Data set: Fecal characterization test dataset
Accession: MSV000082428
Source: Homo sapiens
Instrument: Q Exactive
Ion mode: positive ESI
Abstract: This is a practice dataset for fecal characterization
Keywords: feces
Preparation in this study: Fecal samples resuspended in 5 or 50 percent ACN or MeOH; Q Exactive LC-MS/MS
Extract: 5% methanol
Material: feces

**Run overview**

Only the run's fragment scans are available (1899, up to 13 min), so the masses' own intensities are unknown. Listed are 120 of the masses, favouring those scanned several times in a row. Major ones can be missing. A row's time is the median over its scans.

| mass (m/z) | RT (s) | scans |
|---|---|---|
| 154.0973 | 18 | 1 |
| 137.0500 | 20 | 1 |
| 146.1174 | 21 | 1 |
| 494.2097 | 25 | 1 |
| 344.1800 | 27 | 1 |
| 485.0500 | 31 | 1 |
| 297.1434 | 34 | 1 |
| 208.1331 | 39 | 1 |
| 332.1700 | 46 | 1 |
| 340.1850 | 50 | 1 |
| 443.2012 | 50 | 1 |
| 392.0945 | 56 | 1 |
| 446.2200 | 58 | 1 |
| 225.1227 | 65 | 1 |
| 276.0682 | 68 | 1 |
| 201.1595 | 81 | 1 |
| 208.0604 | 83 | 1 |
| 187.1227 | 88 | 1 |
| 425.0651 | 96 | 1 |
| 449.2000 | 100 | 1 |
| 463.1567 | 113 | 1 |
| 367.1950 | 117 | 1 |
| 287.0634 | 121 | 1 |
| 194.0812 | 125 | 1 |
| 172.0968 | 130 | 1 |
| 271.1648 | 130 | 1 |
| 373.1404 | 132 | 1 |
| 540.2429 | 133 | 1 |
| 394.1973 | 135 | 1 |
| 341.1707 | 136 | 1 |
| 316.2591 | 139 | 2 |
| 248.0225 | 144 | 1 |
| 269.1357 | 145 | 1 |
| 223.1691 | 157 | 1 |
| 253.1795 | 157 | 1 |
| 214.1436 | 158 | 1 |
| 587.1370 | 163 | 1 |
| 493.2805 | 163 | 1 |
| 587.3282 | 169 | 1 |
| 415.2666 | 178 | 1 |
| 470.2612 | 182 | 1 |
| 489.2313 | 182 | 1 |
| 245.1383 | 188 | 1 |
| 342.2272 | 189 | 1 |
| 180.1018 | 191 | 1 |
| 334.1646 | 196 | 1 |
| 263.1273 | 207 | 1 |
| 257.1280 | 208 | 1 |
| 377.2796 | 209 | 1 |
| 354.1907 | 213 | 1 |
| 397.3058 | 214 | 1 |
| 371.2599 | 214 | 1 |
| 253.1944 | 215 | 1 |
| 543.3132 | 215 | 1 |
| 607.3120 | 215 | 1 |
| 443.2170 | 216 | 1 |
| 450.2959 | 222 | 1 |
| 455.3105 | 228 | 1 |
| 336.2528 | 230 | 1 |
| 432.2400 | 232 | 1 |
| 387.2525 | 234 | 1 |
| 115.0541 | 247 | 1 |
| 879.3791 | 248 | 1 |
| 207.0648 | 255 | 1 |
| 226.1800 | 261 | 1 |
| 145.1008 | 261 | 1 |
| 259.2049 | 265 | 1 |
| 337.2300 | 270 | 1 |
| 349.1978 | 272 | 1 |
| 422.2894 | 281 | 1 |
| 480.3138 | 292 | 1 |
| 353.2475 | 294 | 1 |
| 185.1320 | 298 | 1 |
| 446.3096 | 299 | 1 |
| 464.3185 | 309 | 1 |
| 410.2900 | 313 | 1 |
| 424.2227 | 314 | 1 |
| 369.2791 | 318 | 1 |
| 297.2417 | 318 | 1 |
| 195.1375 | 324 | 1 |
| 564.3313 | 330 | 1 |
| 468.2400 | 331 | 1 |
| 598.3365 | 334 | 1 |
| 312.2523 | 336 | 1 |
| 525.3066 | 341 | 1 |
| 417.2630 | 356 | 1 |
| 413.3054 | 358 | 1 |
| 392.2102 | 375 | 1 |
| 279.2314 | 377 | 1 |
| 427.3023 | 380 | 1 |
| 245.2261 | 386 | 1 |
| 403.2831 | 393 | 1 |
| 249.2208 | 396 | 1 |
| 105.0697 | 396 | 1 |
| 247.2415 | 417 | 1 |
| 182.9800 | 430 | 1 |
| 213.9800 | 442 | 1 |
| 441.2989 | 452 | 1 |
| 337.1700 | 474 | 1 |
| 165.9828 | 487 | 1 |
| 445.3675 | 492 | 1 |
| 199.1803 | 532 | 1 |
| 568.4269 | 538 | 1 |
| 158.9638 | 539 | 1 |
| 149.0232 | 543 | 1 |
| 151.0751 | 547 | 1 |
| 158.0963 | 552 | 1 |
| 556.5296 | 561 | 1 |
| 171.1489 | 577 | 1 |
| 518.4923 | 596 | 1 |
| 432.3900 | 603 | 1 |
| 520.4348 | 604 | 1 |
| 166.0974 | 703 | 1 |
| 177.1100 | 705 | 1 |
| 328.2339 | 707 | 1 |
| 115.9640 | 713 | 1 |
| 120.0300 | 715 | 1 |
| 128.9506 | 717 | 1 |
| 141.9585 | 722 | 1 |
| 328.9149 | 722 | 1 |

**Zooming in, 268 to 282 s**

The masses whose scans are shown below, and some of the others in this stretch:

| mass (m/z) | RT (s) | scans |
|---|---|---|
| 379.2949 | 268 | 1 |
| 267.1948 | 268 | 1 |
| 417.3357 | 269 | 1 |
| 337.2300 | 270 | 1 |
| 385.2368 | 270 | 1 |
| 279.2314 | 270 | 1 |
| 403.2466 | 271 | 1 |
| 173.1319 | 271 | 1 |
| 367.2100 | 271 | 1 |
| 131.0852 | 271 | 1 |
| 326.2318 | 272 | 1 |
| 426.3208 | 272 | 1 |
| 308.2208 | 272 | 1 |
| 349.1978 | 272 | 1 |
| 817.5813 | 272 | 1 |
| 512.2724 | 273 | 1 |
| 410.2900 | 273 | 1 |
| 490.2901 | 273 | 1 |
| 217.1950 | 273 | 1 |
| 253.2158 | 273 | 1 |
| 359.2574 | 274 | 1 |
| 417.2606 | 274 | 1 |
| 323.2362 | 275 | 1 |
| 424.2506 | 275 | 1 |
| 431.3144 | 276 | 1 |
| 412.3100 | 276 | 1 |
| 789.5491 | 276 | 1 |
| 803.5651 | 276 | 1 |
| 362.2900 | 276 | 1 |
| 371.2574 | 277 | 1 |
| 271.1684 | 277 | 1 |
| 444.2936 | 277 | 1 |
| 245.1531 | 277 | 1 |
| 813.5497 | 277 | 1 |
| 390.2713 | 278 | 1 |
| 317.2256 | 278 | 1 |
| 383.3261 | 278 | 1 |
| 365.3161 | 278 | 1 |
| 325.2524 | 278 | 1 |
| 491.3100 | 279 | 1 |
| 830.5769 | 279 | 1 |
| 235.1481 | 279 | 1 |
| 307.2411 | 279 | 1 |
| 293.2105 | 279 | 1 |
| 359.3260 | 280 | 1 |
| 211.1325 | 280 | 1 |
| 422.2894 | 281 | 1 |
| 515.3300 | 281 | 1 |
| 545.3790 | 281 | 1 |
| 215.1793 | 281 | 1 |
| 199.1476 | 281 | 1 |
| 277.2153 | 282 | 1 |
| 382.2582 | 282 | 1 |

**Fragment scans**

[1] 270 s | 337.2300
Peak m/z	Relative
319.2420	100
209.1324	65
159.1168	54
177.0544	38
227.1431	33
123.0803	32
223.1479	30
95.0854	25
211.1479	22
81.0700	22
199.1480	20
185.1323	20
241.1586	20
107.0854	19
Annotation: By mass alone: 159.1168 C12H15+, 123.0803 C8H11O+, 107.0854 C8H11+, 95.0854 C7H11+, 81.0700 C6H9+. No formula scored well. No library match.

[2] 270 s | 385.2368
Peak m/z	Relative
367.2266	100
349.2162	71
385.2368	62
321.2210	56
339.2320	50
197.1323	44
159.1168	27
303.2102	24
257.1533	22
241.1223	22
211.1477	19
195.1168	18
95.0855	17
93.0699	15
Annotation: Composition C24H33O4+; not identified further. Confidence 1.00.
Fragment ions:
- 93.0699 = C7H9+
- 95.0855 = C7H11+
- 159.1168 = C12H15+
- 195.1168 = C15H15+
- 197.1323 = C15H17+
- 211.1477 = C16H19+
- 241.1223 = C16H17O2+
- 257.1533 = C17H21O2+
- 303.2102 = C23H27+
- 321.2210 = C23H29O+ (CH2O2 + H2O lost)
- 339.2320 = C23H31O2+ (CH2O2 lost)
- 349.2162 = C24H29O2+ (2 H2O lost)
- 367.2266 = C24H31O3+ (H2O lost)
- 385.2368 = C24H33O4+ (precursor)

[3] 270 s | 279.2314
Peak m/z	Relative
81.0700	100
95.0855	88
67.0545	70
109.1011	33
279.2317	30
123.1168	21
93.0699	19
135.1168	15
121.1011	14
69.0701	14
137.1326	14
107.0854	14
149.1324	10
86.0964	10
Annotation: C18H30O2, seen as [M+H]+: FA 18:3.
Fragment ions:
- 67.0545 = C5H7+
- 69.0701 = C5H9+
- 81.0700 = C6H9+
- 93.0699 = C7H9+
- 95.0855 = C7H11+
- 107.0854 = C8H11+
- 109.1011 = C8H13+
- 121.1011 = C9H13+
- 123.1168 = C9H15+
- 135.1168 = C10H15+
- 137.1326 = C10H17+
- 149.1324 = C11H17+
- 279.2317 = C18H31O2+ (precursor)

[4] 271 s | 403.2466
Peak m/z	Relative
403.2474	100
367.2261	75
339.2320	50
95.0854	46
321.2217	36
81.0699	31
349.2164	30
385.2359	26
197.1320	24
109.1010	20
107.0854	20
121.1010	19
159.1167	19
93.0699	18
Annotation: Likely Dehydrocholic acid, CC(CCC(=O)O)C1CCC2C3C(=O)CC4CC(=O)CCC4(C)C3CC(=O)C12C or a close isomer (C24H34O5, [M+H]+). Confidence 0.76.
Fragment ions:
- 81.0699 = C6H9+
- 93.0699 = C7H9+
- 95.0854 = C7H11+
- 107.0854 = C8H11+
- 109.1010 = C8H13+
- 121.1010 = C9H13+
- 159.1167 = C12H15+
- 197.1320 = C15H17+
- 321.2217 = C23H29O+
- 339.2320 = C23H31O2+ (CH2O2 + H2O lost)
- 349.2164 = C24H29O2+ (3 H2O lost)
- 367.2261 = C24H31O3+ (2 H2O lost)
- 385.2359 = C24H33O4+ (H2O lost)
- 403.2474 = C24H35O5+ (precursor)
Candidates for C24H34O5 [M+H]+, with the chance of each:
- 14% Dehydrocholic acid, CC(CCC(=O)O)C1CCC2C3C(=O)CC4CC(=O)CCC4(C)C3CC(=O)C12C
- 6% CC(CCC(=O)O)C1CCC2C3CC(=O)C4CC(=O)CCC4(C)C3CC(=O)C12C
- 5% CC12C(=O)CC3C(C(=O)CC4(C)CC(=O)CCC34C)C1CCC2CCCC(=O)O
- 4% 3,12,15-Trioxo-5beta-cholan-24-oic Acid, CC(CCC(=O)O)C1CC(=O)C2C3CCC4CC(=O)CCC4(C)C3CC(=O)C12C
- 71% not listed

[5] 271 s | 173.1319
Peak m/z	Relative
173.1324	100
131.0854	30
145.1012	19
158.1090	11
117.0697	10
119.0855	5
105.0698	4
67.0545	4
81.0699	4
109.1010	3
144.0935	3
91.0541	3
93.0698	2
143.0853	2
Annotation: Composition C13H17+; not identified further. Confidence 1.00.
Fragment ions:
- 67.0545 = C5H7+
- 81.0699 = C6H9+ (C7H8 lost)
- 91.0541 = C7H7+ (C6H10 lost)
- 93.0698 = C7H9+ (C6H8 lost)
- 105.0698 = C8H9+ (C5H8 lost)
- 109.1010 = C8H13+ (C5H4 lost)
- 117.0697 = C9H9+ (C4H8 lost)
- 119.0855 = C9H11+ (C4H6 lost)
- 131.0854 = C10H11+ (C3H6 lost)
- 143.0853 = C11H11+ (C2H6 lost)
- 145.1012 = C11H13+ (C2H4 lost)
- 158.1090 = C12H14+•
- 173.1324 = C13H17+ (precursor)

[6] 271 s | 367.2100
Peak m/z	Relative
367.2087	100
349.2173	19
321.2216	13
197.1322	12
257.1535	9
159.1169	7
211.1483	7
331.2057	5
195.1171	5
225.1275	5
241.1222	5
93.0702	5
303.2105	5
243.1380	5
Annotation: By mass alone: 159.1169 C12H15+, 93.0702 C7H9+. No formula scored well. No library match.

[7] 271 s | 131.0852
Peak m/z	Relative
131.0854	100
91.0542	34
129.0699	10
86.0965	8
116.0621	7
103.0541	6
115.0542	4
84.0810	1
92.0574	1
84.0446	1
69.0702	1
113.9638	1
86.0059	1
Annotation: The ion is best explained as C10H11+.
Fragment ions:
- 91.0542 = C7H7+ (C3H4 lost)
- 103.0541 = C8H7+ (C2H4 lost)
- 115.0542 = C9H7+ (CH4 lost)
- 116.0621 = C9H8+•
- 131.0854 = C10H11+ (precursor)

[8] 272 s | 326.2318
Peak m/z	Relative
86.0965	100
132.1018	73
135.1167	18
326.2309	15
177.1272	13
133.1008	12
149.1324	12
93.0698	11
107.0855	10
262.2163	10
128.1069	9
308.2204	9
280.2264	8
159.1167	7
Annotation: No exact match. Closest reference: JA-L-Ile, CCC=CCC1C(=O)CCC1CC(=O)NC(C(=O)O)C(C)CC ([M+H]+ 324.2169), shifted by +2.0157 (+H2). That gives C18H31NO4 ([M+H]+). The scaffold is a hypothesis.
Fragment ions:
- 86.0965 = C5H12N+
- 93.0698 = C7H9+
- 107.0855 = C8H11+
- 128.1069 = C7H14NO+
- 132.1018 = C6H14NO2+
- 133.1008 = C10H13+
- 135.1167 = C10H15+
- 149.1324 = C11H17+
- 177.1272 = C12H17O+
- 262.2163 = C17H28NO+ (CH2O2 + H2O lost)
- 280.2264 = C17H30NO2+ (CH2O2 lost)
- 326.2309 = C18H32NO4+ (precursor)

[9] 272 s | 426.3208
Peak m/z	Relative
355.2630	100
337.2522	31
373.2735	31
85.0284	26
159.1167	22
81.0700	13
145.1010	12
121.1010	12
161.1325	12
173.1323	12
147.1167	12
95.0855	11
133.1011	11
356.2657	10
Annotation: Composition C24H44NO5+; not identified further. Confidence 1.00.
Fragment ions:
- 81.0700 = C6H9+
- 85.0284 = C4H5O2+
- 95.0855 = C7H11+
- 121.1010 = C9H13+
- 133.1011 = C10H13+
- 145.1010 = C11H13+
- 147.1167 = C11H15+
- 159.1167 = C12H15+
- 161.1325 = C12H17+
- 173.1323 = C13H17+
- 337.2522 = C24H33O+
- 355.2630 = C24H35O2+
- 373.2735 = C24H37O3+ (2 H2O + NH3 lost)

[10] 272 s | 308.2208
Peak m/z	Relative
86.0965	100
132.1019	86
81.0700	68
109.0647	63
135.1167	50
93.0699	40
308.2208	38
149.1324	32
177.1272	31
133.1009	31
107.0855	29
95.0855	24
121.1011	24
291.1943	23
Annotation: Comes out with scan 8, and together they fit one molecule, C18H31NO4, as [M+H]+ there and [M+H-H2O]+ here. That would make the ion C18H30NO3+.
Fragment ions:
- 81.0700 = C6H9+
- 86.0965 = C5H12N+
- 93.0699 = C7H9+
- 95.0855 = C7H11+
- 107.0855 = C8H11+
- 109.0647 = C7H9O+
- 121.1011 = C9H13+
- 132.1019 = C6H14NO2+
- 133.1009 = C10H13+
- 135.1167 = C10H15+
- 149.1324 = C11H17+
- 177.1272 = C12H17O+
- 291.1943 = C18H27O3+ (NH3 lost)
- 308.2208 = C18H30NO3+ (precursor)

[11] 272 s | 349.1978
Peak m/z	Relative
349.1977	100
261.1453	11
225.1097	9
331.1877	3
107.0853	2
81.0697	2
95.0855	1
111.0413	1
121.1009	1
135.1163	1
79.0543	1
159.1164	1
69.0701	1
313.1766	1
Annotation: C18H30NaO5+; most likely C18H30O5 as [M+Na]+. No structure assigned. Confidence 0.94.
Fragment ions:
- 69.0701 = C5H9+
- 79.0543 = C6H7+
- 81.0697 = C6H9+
- 95.0855 = C7H11+
- 107.0853 = C8H11+
- 111.0413 = C4H8NaO2+
- 121.1009 = C9H13+
- 135.1163 = C10H15+
- 159.1164 = C12H15+
- 225.1097 = C10H18NaO4+
- 261.1453 = C14H22NaO3+ (C4H8O2 lost)
- 331.1877 = C18H28NaO4+ (H2O lost)
- 349.1977 = C18H30NaO5+ (precursor)
Candidates for C18H30O5 [M+Na]+, with the chance of each:
- 9% CCC(O)C1CC(C=CC=CCCCCCCCC(=O)O)OO1
- 91% not listed

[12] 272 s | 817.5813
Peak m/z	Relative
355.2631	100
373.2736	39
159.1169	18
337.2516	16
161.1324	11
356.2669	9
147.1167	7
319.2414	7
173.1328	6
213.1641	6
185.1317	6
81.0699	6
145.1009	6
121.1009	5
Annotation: Composition C48H81O10+; not identified further. Confidence 1.00. Class: Steroids and steroid derivatives.
Fragment ions:
- 81.0699 = C6H9+
- 121.1009 = C9H13+
- 145.1009 = C11H13+
- 147.1167 = C11H15+
- 159.1169 = C12H15+
- 161.1324 = C12H17+
- 173.1328 = C13H17+
- 185.1317 = C14H17+
- 213.1641 = C16H21+
- 319.2414 = C24H31+
- 337.2516 = C24H33O+
- 355.2631 = C24H35O2+
- 373.2736 = C24H37O3+

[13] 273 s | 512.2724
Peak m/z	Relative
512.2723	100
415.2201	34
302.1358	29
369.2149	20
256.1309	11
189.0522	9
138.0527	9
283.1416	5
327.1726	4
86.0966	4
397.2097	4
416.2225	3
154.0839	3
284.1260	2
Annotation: C26H39N3NaO6+; most likely C26H39N3O6 as [M+Na]+. No structure assigned. Confidence 0.97. Class: Carboxylic acids and derivatives.
Fragment ions:
- 86.0966 = C5H12N+
- 138.0527 = C5H9NNaO2+
- 154.0839 = C6H13NNaO2+
- 189.0522 = C9H10NaO3+
- 256.1309 = C14H19NNaO2+
- 283.1416 = C15H20N2NaO2+
- 284.1260 = C15H19NNaO3+
- 302.1358 = C15H21NNaO4+
- 369.2149 = C20H30N2NaO3+
- 397.2097 = C21H30N2NaO4+
- 415.2201 = C21H32N2NaO5+ (C5H7NO lost)
- 512.2723 = C26H39N3NaO6+ (precursor)

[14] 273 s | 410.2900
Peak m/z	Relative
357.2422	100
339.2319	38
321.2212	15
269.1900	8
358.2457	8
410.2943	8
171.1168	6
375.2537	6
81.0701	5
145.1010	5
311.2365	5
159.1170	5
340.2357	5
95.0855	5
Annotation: Composition C23H40NO5+; not identified further. Confidence 0.96.
Fragment ions:
- 81.0701 = C6H9+
- 95.0855 = C7H11+
- 145.1010 = C11H13+
- 159.1170 = C12H15+
- 171.1168 = C13H15+
- 311.2365 = C22H31O+
- 321.2212 = C23H29O+
- 339.2319 = C23H31O2+
- 357.2422 = C23H33O3+ (2 H2O + NH3 lost)
- 375.2537 = C23H35O4+ (H2O + NH3 lost)
- 410.2943 = C23H40NO5+ (precursor)

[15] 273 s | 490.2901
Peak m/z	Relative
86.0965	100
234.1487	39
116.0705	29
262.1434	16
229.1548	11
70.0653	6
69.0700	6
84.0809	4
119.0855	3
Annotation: Elutes with scan 13, and together they fit one molecule, C26H39N3O6, as [M+Na]+ there and [M+H]+ here. So this ion is probably C26H40N3O6+.
Fragment ions:
- 69.0700 = C5H9+
- 70.0653 = C4H8N+
- 84.0809 = C5H10N+
- 86.0965 = C5H12N+
- 116.0705 = C5H10NO2+
- 229.1548 = C11H21N2O3+
- 234.1487 = C14H20NO2+
- 262.1434 = C15H20NO3+

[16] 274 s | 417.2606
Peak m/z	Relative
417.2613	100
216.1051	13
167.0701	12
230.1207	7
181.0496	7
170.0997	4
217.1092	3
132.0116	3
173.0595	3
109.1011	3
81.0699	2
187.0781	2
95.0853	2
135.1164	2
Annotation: Ion formula probably C23H38NaO5+. Confidence 0.54.
Fragment ions:
- 81.0699 = C6H9+
- 95.0853 = C7H11+
- 109.1011 = C8H13+
- 135.1164 = C10H15+
- 167.0701 = C9H11O3+
- 173.0595 = C11H9O2+
- 181.0496 = C9H9O4+
- 417.2613 = C23H38NaO5+ (precursor)

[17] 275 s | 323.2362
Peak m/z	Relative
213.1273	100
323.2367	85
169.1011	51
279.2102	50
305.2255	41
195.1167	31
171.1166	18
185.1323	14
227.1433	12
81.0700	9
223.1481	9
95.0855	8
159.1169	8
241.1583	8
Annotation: Ion formula probably C23H31O+. Confidence 0.69.
Fragment ions:
- 81.0700 = C6H9+
- 95.0855 = C7H11+
- 159.1169 = C12H15+
- 169.1011 = C13H13+
- 171.1166 = C13H15+
- 185.1323 = C14H17+
- 195.1167 = C15H15+
- 213.1273 = C15H17O+
- 223.1481 = C17H19+
- 227.1433 = C16H19O+ (C7H12 lost)
- 241.1583 = C17H21O+ (C6H10 lost)
- 279.2102 = C21H27+ (C2H4O lost)
- 305.2255 = C23H29+ (H2O lost)
- 323.2367 = C23H31O+ (precursor)

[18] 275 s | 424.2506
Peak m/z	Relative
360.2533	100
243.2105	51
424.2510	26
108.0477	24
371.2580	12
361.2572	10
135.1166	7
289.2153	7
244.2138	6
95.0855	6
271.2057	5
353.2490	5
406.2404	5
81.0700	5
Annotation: Ion formula probably C23H38NO4S+. Confidence 0.74.
Fragment ions:
- 81.0700 = C6H9+
- 95.0855 = C7H11+
- 108.0477 = C3H10NOS+
- 135.1166 = C10H15+
- 243.2105 = C18H27+
- 271.2057 = C19H27O+
- 289.2153 = C19H29O2+
- 360.2533 = C22H34NO3+ (CH4OS lost)
- 406.2404 = C23H36NO3S+ (H2O lost)
- 424.2510 = C23H38NO4S+ (precursor)

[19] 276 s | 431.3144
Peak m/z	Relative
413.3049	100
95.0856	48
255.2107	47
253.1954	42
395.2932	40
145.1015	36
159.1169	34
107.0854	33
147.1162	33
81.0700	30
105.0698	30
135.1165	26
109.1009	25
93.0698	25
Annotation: Composition C27H43O4+; not identified further. Confidence 0.99.
Fragment ions:
- 81.0700 = C6H9+
- 93.0698 = C7H9+
- 95.0856 = C7H11+
- 105.0698 = C8H9+
- 107.0854 = C8H11+
- 109.1009 = C8H13+
- 135.1165 = C10H15+
- 145.1015 = C11H13+
- 147.1162 = C11H15+
- 159.1169 = C12H15+
- 253.1954 = C19H25+
- 255.2107 = C19H27+
- 395.2932 = C27H39O2+ (2 H2O lost)
- 413.3049 = C27H41O3+ (H2O lost)

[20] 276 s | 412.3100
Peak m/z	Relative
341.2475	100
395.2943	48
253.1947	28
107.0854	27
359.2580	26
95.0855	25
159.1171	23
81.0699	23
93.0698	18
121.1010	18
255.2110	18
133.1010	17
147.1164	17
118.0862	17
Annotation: By mass alone: 159.1171 C12H15+, 147.1164 C11H15+, 133.1010 C10H13+, 121.1010 C9H13+, 118.0862 C5H12NO2+, 107.0854 C8H11+, 95.0855 C7H11+, 93.0698 C7H9+, 81.0699 C6H9+. No formula scored well. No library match.

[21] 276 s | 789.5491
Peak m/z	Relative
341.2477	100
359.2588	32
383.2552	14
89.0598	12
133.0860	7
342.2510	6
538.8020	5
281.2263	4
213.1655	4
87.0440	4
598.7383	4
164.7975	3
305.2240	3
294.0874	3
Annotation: Composition C46H77O10+; not identified further. Confidence 1.00. Class: Steroids and steroid derivatives.
Fragment ions:
- 281.2263 = C21H29+
- 341.2477 = C23H33O2+
- 359.2588 = C23H35O3+

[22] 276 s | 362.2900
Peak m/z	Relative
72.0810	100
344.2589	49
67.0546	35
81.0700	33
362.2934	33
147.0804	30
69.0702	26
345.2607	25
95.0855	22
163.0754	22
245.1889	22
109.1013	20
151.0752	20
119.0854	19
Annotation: By mass alone: 119.0854 C9H11+, 109.1013 C8H13+, 95.0855 C7H11+, 81.0700 C6H9+, 72.0810 C4H10N+, 69.0702 C5H9+, 67.0546 C5H7+. No formula scored well. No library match.

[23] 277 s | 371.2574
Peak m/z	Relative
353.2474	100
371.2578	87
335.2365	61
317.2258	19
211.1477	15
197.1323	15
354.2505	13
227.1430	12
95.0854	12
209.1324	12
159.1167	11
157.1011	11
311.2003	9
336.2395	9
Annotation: Composition C24H35O3+; not identified further. Confidence 1.00. Class: Steroids and steroid derivatives.
Fragment ions:
- 95.0854 = C7H11+
- 157.1011 = C12H13+
- 159.1167 = C12H15+
- 197.1323 = C15H17+
- 209.1324 = C16H17+
- 211.1477 = C16H19+
- 227.1430 = C16H19O+
- 311.2003 = C21H27O2+ (C3H8O lost)
- 317.2258 = C24H29+ (3 H2O lost)
- 335.2365 = C24H31O+ (2 H2O lost)
- 353.2474 = C24H33O2+ (H2O lost)
- 371.2578 = C24H35O3+ (precursor)

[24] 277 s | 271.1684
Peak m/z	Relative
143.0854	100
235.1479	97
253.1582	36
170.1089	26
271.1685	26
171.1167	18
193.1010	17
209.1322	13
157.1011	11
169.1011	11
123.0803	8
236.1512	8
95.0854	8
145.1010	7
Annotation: Composition C18H23O2+; not identified further. Confidence 0.99.
Fragment ions:
- 95.0854 = C7H11+
- 123.0803 = C8H11O+
- 143.0854 = C11H11+
- 145.1010 = C11H13+
- 157.1011 = C12H13+
- 169.1011 = C13H13+
- 170.1089 = C13H14+•
- 171.1167 = C13H15+
- 193.1010 = C15H13+
- 209.1322 = C16H17+ (C2H6O2 lost)
- 235.1479 = C18H19+ (2 H2O lost)
- 253.1582 = C18H21O+ (H2O lost)
- 271.1685 = C18H23O2+ (precursor)

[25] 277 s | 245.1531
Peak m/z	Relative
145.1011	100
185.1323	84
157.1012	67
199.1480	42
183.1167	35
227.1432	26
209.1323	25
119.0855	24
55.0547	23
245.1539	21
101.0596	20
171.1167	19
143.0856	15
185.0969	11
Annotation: Composition C16H21O2+; not identified further. Confidence 0.99.
Fragment ions:
- 55.0547 = C4H7+
- 101.0596 = C5H9O2+
- 119.0855 = C9H11+
- 143.0856 = C11H11+
- 145.1011 = C11H13+
- 157.1012 = C12H13+ (C4H8O2 lost)
- 171.1167 = C13H15+ (C3H6O2 lost)
- 183.1167 = C14H15+ (C2H6O2 lost)
- 185.0969 = C13H13O+ (C3H8O lost)
- 185.1323 = C14H17+ (C2H4O2 lost)
- 199.1480 = C15H19+ (CH2O2 lost)
- 209.1323 = C16H17+ (2 H2O lost)
- 227.1432 = C16H19O+ (H2O lost)
- 245.1539 = C16H21O2+ (precursor)

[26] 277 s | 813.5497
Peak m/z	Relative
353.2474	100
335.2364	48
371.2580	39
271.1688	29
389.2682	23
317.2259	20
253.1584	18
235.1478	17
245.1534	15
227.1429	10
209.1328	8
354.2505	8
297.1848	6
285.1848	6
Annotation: Composition C48H77O10+; not identified further. Confidence 1.00.
Fragment ions:
- 209.1328 = C16H17+
- 227.1429 = C16H19O+
- 235.1478 = C18H19+
- 245.1534 = C16H21O2+
- 253.1584 = C18H21O+
- 271.1688 = C18H23O2+
- 285.1848 = C19H25O2+
- 297.1848 = C20H25O2+
- 317.2259 = C24H29+
- 335.2364 = C24H31O+
- 353.2474 = C24H33O2+
- 371.2580 = C24H35O3+
- 389.2682 = C24H37O4+

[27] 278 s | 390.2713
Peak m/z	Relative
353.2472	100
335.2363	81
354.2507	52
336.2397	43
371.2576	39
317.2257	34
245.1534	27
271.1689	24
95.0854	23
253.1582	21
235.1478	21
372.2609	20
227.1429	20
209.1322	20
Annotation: Composition C24H37O4+; not identified further. Confidence 0.94. Class: Steroids and steroid derivatives. The selected precursor is its M+1 isotope peak.

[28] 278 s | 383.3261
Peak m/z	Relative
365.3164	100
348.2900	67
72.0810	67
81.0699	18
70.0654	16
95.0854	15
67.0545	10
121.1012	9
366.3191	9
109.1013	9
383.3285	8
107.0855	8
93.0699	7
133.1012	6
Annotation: C22H43N2O3+; most likely C22H42N2O3 as [M+H]+. No structure assigned. Confidence 0.97.
Fragment ions:
- 67.0545 = C5H7+
- 70.0654 = C4H8N+
- 72.0810 = C4H10N+
- 81.0699 = C6H9+
- 93.0699 = C7H9+
- 95.0854 = C7H11+
- 107.0855 = C8H11+
- 109.1013 = C8H13+
- 121.1012 = C9H13+
- 133.1012 = C10H13+
- 348.2900 = C22H38NO2+ (H2O + NH3 lost)
- 365.3164 = C22H41N2O2+ (H2O lost)
- 383.3285 = C22H43N2O3+ (precursor)

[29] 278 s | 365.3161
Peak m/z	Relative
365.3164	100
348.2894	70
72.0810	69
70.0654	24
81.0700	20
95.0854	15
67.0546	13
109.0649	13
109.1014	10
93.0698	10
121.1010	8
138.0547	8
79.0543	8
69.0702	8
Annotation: Comes out with scan 28, and together they fit one molecule, C22H42N2O3, as [M+H]+ there and [M+H-H2O]+ here. The ion is then C22H41N2O2+.
Fragment ions:
- 67.0546 = C5H7+
- 69.0702 = C5H9+
- 70.0654 = C4H8N+
- 72.0810 = C4H10N+
- 79.0543 = C6H7+
- 81.0700 = C6H9+
- 93.0698 = C7H9+
- 95.0854 = C7H11+
- 109.0649 = C7H9O+
- 109.1014 = C8H13+
- 121.1010 = C9H13+
- 138.0547 = C7H8NO2+
- 348.2894 = C22H38NO2+ (NH3 lost)
- 365.3164 = C22H41N2O2+ (precursor)

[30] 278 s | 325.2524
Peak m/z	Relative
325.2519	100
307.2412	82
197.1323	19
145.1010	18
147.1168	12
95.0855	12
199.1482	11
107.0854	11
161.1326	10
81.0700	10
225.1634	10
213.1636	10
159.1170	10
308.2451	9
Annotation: Composition C23H33O+; not identified further. Confidence 0.98.
Fragment ions:
- 81.0700 = C6H9+
- 95.0855 = C7H11+
- 107.0854 = C8H11+
- 145.1010 = C11H13+
- 147.1168 = C11H15+
- 159.1170 = C12H15+
- 161.1326 = C12H17+
- 197.1323 = C15H17+
- 199.1482 = C15H19+
- 213.1636 = C16H21+
- 225.1634 = C17H21+
- 307.2412 = C23H31+ (H2O lost)
- 325.2519 = C23H33O+ (precursor)

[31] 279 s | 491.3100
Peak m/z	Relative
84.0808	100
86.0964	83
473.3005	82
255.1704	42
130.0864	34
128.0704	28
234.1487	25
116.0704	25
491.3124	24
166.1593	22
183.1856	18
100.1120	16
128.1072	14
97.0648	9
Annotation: Composition C27H43N2O6+; not identified further. Confidence 0.97.
Fragment ions:
- 84.0808 = C5H10N+
- 86.0964 = C5H12N+
- 97.0648 = C6H9O+
- 100.1120 = C6H14N+
- 116.0704 = C5H10NO2+
- 128.0704 = C6H10NO2+
- 128.1072 = C7H14NO+
- 130.0864 = C6H12NO2+
- 166.1593 = C11H20N+
- 183.1856 = C11H23N2+
- 234.1487 = C14H20NO2+
- 255.1704 = C13H23N2O3+
- 473.3005 = C27H41N2O5+ (H2O lost)
- 491.3124 = C27H43N2O6+ (precursor)

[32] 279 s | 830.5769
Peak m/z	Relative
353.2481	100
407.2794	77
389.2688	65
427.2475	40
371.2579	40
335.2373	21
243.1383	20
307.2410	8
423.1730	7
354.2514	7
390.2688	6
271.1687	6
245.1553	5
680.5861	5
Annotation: Tentatively 3-Dehydrocholic acid, CC(CCC(=O)O)C1CCC2C3C(O)CC4CC(=O)CCC4(C)C3CC(O)C12C or a related isomer (C24H38O5, [2M+NH4]+). This ion alone may not settle the call. Confidence 0.66.
Fragment ions:
- 243.1383 = C16H19O2+
- 271.1687 = C18H23O2+
- 307.2410 = C23H31+
- 335.2373 = C24H31O+
- 353.2481 = C24H33O2+
- 371.2579 = C24H35O3+
- 389.2688 = C24H37O4+
- 407.2794 = C24H39O5+
- 427.2475 = C26H35O5+

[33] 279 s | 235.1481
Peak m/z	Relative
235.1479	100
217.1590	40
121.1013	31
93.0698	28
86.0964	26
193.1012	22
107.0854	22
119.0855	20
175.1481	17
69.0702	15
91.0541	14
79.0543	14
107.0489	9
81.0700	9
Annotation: Mass differences fit C3H6 to 193.1012. By mass alone: 91.0541 C7H7+, 86.0964 C5H12N+, 79.0543 C6H7+, 69.0702 C5H9+. Commonly read as 91.0541 (benzyl or tropylium), 86.0964 (leucine or isoleucine immonium), though other structures fit. No formula scored well. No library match.

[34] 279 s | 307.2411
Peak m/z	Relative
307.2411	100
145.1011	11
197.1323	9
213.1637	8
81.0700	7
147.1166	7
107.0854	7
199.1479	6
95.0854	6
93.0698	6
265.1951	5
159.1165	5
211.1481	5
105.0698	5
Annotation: Ion formula probably C23H31+. This ion alone may not settle the call. Confidence 0.82.
Fragment ions:
- 81.0700 = C6H9+
- 93.0698 = C7H9+
- 95.0854 = C7H11+
- 105.0698 = C8H9+
- 107.0854 = C8H11+
- 145.1011 = C11H13+
- 147.1166 = C11H15+
- 159.1165 = C12H15+
- 197.1323 = C15H17+
- 199.1479 = C15H19+
- 211.1481 = C16H19+ (C7H12 lost)
- 213.1637 = C16H21+ (C7H10 lost)
- 265.1951 = C20H25+ (C3H6 lost)
- 307.2411 = C23H31+ (precursor)

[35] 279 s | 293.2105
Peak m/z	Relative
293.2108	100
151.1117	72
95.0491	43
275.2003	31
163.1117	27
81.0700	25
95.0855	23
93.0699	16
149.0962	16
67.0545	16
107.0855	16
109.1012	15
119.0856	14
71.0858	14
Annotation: Composition C18H29O3+; not identified further. Confidence 1.00.
Fragment ions:
- 67.0545 = C5H7+
- 71.0858 = C5H11+
- 81.0700 = C6H9+
- 93.0699 = C7H9+
- 95.0491 = C6H7O+
- 95.0855 = C7H11+
- 107.0855 = C8H11+
- 109.1012 = C8H13+
- 119.0856 = C9H11+
- 149.0962 = C10H13O+
- 151.1117 = C10H15O+
- 163.1117 = C11H15O+
- 275.2003 = C18H27O2+ (H2O lost)
- 293.2108 = C18H29O3+ (precursor)

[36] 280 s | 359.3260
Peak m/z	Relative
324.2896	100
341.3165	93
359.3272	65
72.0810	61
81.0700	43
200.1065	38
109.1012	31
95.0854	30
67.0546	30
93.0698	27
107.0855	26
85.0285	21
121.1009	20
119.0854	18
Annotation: C20H43N2O3+; most likely C20H42N2O3 as [M+H]+. No structure assigned. Confidence 0.90.
Fragment ions:
- 67.0546 = C5H7+
- 72.0810 = C4H10N+
- 81.0700 = C6H9+
- 85.0285 = C4H5O2+
- 93.0698 = C7H9+
- 95.0854 = C7H11+
- 107.0855 = C8H11+
- 109.1012 = C8H13+
- 119.0854 = C9H11+
- 121.1009 = C9H13+
- 324.2896 = C20H38NO2+ (H2O + NH3 lost)
- 341.3165 = C20H41N2O2+ (H2O lost)
- 359.3272 = C20H43N2O3+ (precursor)
Candidates for C20H42N2O3 [M+H]+, with the chance of each:
- 7% NCCCCNC(=O)CCCCCCCCC(O)CCCCCCO (in silico)
- 4% NCCCCNC(=O)CCCCCCCC(O)CCCCCCCO (in silico)
- 89% not listed

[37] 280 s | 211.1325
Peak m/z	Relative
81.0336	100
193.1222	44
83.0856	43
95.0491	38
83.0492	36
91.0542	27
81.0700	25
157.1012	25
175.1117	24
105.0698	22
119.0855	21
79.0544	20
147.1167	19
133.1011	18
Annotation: Composition C12H19O3+; not identified further. Confidence 1.00.
Fragment ions:
- 79.0544 = C6H7+
- 81.0336 = C5H5O+
- 81.0700 = C6H9+
- 83.0492 = C5H7O+
- 83.0856 = C6H11+
- 91.0542 = C7H7+
- 95.0491 = C6H7O+
- 105.0698 = C8H9+
- 119.0855 = C9H11+ (C3H8O3 lost)
- 133.1011 = C10H13+ (C2H6O3 lost)
- 147.1167 = C11H15+ (CH2O2 + H2O lost)
- 157.1012 = C12H13+ (3 H2O lost)
- 175.1117 = C12H15O+ (2 H2O lost)
- 193.1222 = C12H17O2+ (H2O lost)

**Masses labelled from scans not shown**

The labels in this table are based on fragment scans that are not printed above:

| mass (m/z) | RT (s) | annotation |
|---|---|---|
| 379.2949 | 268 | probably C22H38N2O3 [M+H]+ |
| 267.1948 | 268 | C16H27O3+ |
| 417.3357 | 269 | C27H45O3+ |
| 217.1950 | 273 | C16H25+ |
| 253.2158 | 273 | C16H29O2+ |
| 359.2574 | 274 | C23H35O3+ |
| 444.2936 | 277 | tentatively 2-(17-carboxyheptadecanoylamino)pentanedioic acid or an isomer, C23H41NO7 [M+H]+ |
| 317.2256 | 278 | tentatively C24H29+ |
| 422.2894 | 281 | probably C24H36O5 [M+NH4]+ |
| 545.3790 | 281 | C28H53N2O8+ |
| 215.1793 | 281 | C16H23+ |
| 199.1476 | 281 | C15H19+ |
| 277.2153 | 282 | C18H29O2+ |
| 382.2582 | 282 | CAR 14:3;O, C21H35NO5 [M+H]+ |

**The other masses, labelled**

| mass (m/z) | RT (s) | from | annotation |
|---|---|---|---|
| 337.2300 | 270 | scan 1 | unknown |
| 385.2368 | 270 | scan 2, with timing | probably [M+H-H2O]+ of the molecule that gives 403.2466 (likely Dehydrocholic acid or an isomer) |
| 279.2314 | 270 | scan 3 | putatively FA 18:3, C18H30O2 [M+H]+ |
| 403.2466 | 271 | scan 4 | likely Dehydrocholic acid or an isomer, C24H34O5 [M+H]+ |
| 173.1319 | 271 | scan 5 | C13H17+ |
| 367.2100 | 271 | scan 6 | unknown |
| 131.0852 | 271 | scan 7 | C10H11+ |
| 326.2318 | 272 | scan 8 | probably C18H31NO4 [M+H]+ |
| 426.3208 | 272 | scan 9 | C24H44NO5+ |
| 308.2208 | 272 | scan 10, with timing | probably [M+H-H2O]+ of the molecule that gives 326.2318 (C18H31NO4) |
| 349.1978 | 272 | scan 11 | probably C18H30O5 [M+Na]+ |
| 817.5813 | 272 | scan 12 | C48H81O10+ |
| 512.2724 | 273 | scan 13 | probably C26H39N3O6 [M+Na]+ |
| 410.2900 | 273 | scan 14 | C23H40NO5+ |
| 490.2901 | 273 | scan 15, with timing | probably [M+H]+ of the molecule that gives 512.2724 (C26H39N3O6) |
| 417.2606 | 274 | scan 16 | tentatively C23H38NaO5+ |
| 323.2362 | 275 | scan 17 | tentatively C23H31O+ |
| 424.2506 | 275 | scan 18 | tentatively C23H38NO4S+ |
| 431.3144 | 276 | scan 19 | C27H43O4+ |
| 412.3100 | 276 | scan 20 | unknown |
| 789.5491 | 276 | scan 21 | C46H77O10+ |
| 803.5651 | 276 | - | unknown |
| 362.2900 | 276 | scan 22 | unknown |
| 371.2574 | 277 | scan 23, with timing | probably [M+H-2H2O]+ of the molecule that gives 830.5769 (tentatively 3-Dehydrocholic acid or an isomer) |
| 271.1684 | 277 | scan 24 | C18H23O2+ |
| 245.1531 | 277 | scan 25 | C16H21O2+ |
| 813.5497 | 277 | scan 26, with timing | probably [2M+H]+ of the molecule that gives 830.5769 (tentatively 3-Dehydrocholic acid or an isomer) |
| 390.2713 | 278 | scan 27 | perhaps an isotope peak of C24H37O4+ |
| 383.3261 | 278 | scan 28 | probably C22H42N2O3 [M+H]+ |
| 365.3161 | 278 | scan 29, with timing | probably [M+H-H2O]+ of the molecule that gives 383.3261 (C22H42N2O3) |
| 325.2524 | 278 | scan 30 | C23H33O+ |
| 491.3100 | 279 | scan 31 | C27H43N2O6+ |
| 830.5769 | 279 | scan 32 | tentatively 3-Dehydrocholic acid or an isomer, C24H38O5 [2M+NH4]+ |
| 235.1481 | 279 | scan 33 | unknown |
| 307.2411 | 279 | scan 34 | tentatively C23H31+ |
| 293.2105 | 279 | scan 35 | C18H29O3+ |
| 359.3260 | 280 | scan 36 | probably C20H42N2O3 [M+H]+ |
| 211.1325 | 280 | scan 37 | C12H19O3+ |
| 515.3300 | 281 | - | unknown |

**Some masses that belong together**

- At 271 s, 2 masses probably come from one molecule, likely Dehydrocholic acid or an isomer (C24H34O5): 403.2466 [M+H]+ and 385.2368 [M+H-H2O]+.
- At 272 s, 2 masses probably come from one molecule, C18H31NO4: 326.2318 [M+H]+ and 308.2208 [M+H-H2O]+.
- At 273 s, 2 masses probably come from one molecule, C26H39N3O6: 512.2724 [M+Na]+ and 490.2901 [M+H]+.
- At 278 s, 2 masses probably come from one molecule, C22H42N2O3: 383.3261 [M+H]+ and 365.3161 [M+H-H2O]+.
- At 279 s, 3 masses probably come from one molecule, tentatively 3-Dehydrocholic acid or an isomer (C24H38O5): 830.5769 [2M+NH4]+, 371.2574 [M+H-2H2O]+ and 813.5497 [2M+H]+.